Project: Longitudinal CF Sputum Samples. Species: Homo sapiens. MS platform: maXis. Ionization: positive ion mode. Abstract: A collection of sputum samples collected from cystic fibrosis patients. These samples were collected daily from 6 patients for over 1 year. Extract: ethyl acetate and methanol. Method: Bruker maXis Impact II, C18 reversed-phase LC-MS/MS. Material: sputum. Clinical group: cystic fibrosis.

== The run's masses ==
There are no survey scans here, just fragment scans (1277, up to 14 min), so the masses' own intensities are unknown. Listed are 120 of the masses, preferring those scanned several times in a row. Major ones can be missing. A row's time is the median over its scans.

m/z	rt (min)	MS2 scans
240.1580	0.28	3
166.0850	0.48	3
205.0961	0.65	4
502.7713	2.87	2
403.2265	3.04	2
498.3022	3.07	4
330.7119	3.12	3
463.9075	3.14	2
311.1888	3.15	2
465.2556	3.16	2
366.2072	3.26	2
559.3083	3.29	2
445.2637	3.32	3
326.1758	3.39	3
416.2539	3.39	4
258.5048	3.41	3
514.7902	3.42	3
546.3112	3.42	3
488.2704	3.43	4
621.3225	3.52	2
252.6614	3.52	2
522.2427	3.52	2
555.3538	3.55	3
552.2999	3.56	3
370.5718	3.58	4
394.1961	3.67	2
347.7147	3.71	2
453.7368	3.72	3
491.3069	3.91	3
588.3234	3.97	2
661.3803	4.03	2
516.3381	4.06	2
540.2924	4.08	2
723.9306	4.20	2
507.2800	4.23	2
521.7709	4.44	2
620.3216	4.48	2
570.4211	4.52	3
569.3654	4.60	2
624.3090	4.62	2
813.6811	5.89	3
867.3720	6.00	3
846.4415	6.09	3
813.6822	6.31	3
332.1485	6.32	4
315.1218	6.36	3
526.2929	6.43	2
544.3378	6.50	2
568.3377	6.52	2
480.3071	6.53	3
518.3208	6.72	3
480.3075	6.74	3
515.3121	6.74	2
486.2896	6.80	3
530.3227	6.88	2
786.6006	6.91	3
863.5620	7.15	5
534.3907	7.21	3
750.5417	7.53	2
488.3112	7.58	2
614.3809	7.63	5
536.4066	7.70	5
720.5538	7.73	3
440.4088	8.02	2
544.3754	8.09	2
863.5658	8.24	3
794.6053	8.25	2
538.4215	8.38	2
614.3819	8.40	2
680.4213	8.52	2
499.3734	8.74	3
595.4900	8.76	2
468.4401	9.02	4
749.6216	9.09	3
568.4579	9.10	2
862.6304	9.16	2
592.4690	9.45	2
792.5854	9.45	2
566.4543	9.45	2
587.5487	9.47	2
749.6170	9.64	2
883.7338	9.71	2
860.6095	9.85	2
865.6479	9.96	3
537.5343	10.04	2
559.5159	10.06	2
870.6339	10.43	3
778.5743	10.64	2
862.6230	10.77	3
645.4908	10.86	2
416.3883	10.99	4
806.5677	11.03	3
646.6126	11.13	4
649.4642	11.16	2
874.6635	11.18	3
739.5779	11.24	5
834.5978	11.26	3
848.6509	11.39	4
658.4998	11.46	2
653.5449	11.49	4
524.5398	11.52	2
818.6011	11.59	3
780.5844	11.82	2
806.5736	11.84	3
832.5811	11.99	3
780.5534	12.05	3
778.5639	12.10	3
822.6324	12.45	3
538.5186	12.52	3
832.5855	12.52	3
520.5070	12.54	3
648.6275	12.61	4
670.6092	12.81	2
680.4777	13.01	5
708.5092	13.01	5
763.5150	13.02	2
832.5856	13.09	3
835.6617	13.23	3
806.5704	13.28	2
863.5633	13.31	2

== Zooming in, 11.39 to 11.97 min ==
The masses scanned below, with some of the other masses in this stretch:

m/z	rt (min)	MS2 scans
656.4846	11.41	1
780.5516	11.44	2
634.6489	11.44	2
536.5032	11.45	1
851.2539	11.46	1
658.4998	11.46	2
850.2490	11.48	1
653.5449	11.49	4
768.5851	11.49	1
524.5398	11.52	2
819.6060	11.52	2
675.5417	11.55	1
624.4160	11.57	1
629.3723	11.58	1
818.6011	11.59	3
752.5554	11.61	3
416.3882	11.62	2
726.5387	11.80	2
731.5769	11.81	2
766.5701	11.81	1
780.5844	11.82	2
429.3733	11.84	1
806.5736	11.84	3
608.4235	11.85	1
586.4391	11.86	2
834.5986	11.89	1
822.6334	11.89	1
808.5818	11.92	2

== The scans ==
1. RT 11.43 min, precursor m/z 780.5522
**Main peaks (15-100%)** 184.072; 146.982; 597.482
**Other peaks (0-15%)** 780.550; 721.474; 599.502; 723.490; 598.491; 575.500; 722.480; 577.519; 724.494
Best ion formula, uncertain: C42H80NNaO8P+.
Peak assignments: 575.500 C37H67O4+; 599.502 C39H67O4+; 721.474 C39H71NaO8P+ loss of C3H9N; 723.490 C39H73NaO8P+ loss of C3H7N; 780.550 precursor

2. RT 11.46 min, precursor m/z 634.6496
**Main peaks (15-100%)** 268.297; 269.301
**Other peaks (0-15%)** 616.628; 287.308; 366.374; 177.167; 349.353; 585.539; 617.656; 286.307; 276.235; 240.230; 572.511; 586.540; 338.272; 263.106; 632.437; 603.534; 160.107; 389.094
Ion C42H84NO2+, likely [M+H]+ of C42H83NO2; structure open.
Peak assignments: 240.230 C15H30NO+; 268.297 C18H38N+; 286.307 C18H40NO+

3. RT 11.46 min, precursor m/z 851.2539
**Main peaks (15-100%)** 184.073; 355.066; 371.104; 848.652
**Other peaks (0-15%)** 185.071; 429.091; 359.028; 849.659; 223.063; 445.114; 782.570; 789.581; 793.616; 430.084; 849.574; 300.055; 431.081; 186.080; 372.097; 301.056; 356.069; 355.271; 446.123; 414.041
Reads as siloxane background ion. This scan alone may not settle the call.

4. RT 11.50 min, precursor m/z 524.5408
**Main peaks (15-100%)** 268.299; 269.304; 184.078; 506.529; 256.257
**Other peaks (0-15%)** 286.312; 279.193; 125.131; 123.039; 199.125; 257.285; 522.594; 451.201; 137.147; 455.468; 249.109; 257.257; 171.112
Best ion formula, uncertain: C34H70NO2+.

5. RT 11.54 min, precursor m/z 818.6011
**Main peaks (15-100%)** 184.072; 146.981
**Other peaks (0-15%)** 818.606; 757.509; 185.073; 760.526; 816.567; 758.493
Likely the lipid PC O-40:7 (C48H84NO7P, [M+H]+).

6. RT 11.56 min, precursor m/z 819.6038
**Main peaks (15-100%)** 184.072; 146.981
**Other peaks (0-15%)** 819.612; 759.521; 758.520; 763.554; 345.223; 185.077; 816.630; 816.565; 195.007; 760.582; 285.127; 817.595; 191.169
Tentatively the lipid PC O-40:7 (C48H84NO7P, [M+H]+). What was isolated is the M+1 isotope of that ion.

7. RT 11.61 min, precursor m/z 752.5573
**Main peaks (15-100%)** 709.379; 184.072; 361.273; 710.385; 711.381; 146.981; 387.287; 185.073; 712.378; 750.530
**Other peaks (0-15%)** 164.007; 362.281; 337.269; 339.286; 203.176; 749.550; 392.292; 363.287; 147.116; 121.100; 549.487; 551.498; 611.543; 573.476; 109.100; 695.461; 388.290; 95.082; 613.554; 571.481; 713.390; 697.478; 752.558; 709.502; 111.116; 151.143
Ion formula C43H79NO7P+; adduct and structure open.

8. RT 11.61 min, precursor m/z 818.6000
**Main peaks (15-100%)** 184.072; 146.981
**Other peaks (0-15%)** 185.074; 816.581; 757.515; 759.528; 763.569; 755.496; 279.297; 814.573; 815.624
Tentatively the lipid PC O-40:7 (C48H84NO7P, [M+H]+). This scan alone may not settle the call.
Peak assignments: 759.528 C45H76O7P+ loss of C3H9N

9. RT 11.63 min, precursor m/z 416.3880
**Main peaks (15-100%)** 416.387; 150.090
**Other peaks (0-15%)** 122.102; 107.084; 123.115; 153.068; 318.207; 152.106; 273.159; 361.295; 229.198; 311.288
Best ion formula, uncertain: C28H50NO+.
Ranked candidates for C28H49NO [M+H]+: 20% CC(C)CCCC(C)C1CCC2C3C(C)CC4N(C)C(=O)CCC4(C)C3CCC12C; 7% Cc1c(N)cc2c(c1C)OC(C)(CCCC(C)CCCC(C)CCCC(C)C)CC2; 6% Cc1cc(N)c(C)c2c1OC(C)(CCCC(C)CCCC(C)CCCC(C)C)CC2; 4% CC(C)CCCC(C)C1CCNC2(C)C3=CCC4CC(O)CCC4(C)C3CCC12C; 3% CC(C)CCCC(C)C1CCNC2(C)C3=C(CCC12C)C1(C)CCC(O)CC1CC3; 60% not listed
Peak assignments: 107.084 C8H11+; 123.115 C9H15+; 150.090 C9H12NO+; 152.106 C9H14NO+; 416.387 precursor

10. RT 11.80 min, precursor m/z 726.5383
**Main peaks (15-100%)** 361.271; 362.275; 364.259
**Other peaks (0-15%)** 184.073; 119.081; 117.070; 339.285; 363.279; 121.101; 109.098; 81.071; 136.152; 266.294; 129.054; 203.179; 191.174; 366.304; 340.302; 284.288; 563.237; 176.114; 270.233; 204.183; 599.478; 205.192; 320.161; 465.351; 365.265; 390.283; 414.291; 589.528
Ion C41H77NO7P+, likely [M+H]+ of C41H76NO7P; structure open. Class: Glycerophospholipids.
Peak assignments: 121.101 C9H13+; 129.054 C6H9O3+; 339.285 C21H39O3+; 361.271 C23H37O3+; 365.265 C22H37O4+; 589.528 C35H74O4P+ loss of C6H3NO3

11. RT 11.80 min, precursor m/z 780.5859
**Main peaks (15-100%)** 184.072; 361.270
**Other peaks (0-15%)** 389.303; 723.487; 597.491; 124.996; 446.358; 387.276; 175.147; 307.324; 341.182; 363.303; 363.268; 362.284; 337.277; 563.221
Best ion formula, uncertain: C45H83NO7P+. This scan alone may not settle the call.
Peak assignments: 175.147 C13H19+; 361.270 C23H37O3+; 363.303 C27H39+; 389.303 C25H41O3+; 446.358 C28H48NO3+

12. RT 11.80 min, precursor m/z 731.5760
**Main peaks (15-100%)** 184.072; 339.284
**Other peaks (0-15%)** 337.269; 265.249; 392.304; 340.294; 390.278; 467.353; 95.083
Ion formula C41H81NO7P+; adduct and structure open. What was isolated is the M+1 isotope of that ion.

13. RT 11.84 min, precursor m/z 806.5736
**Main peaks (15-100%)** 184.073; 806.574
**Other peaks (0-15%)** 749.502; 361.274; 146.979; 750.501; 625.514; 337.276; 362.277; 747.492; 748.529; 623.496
Ion formula C46H81NO8P+; adduct and structure open.

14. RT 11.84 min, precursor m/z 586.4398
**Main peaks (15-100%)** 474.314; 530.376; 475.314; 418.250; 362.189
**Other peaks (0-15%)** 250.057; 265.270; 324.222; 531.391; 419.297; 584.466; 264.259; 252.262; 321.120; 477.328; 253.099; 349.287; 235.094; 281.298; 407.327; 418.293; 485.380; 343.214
Best ion formula, uncertain: C36H61NO3P+. This scan alone may not settle the call.

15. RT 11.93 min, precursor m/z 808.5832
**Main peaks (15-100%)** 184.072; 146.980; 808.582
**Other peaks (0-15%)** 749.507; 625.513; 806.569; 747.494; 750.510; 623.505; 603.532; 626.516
Likely the lipid PC 38:5 (C46H82NO8P, [M+H]+). This scan alone may not settle the call.
Peak assignments: 603.532 C39H71O4+; 749.507 C43H74O8P+ loss of C3H9N; 808.582 precursor

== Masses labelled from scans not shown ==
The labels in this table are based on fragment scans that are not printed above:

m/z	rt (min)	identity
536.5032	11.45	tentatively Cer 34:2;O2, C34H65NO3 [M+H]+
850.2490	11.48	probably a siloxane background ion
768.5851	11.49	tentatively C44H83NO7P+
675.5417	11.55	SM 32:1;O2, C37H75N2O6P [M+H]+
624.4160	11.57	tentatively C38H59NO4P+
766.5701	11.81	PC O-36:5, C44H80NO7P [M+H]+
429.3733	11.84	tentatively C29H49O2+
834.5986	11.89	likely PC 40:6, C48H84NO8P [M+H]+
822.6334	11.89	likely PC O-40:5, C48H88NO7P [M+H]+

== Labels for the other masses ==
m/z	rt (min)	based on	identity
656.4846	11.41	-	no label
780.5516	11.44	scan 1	tentatively C42H80NNaO8P+
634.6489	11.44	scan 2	probably C42H83NO2 [M+H]+
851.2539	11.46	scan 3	probably a siloxane background ion
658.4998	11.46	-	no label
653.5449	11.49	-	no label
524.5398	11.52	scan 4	tentatively C34H70NO2+
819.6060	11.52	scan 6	perhaps an isotope peak of C48H85NO7P+
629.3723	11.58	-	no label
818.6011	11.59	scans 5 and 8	likely PC O-40:7, C48H84NO7P [M+H]+
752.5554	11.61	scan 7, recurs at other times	probably C43H79NO7P+ (perhaps background, or a peak's tail)
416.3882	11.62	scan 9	tentatively C28H50NO+
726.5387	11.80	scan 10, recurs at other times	probably C41H76NO7P [M+H]+ (perhaps background, or a peak's tail)
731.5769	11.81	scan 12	perhaps an isotope peak of C41H81NO7P+
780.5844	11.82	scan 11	tentatively C45H83NO7P+
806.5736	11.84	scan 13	probably C46H81NO8P+
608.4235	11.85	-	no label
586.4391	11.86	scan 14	tentatively C36H61NO3P+
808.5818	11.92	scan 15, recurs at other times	likely PC 38:5, C46H82NO8P [M+H]+ (perhaps background, or a peak's tail)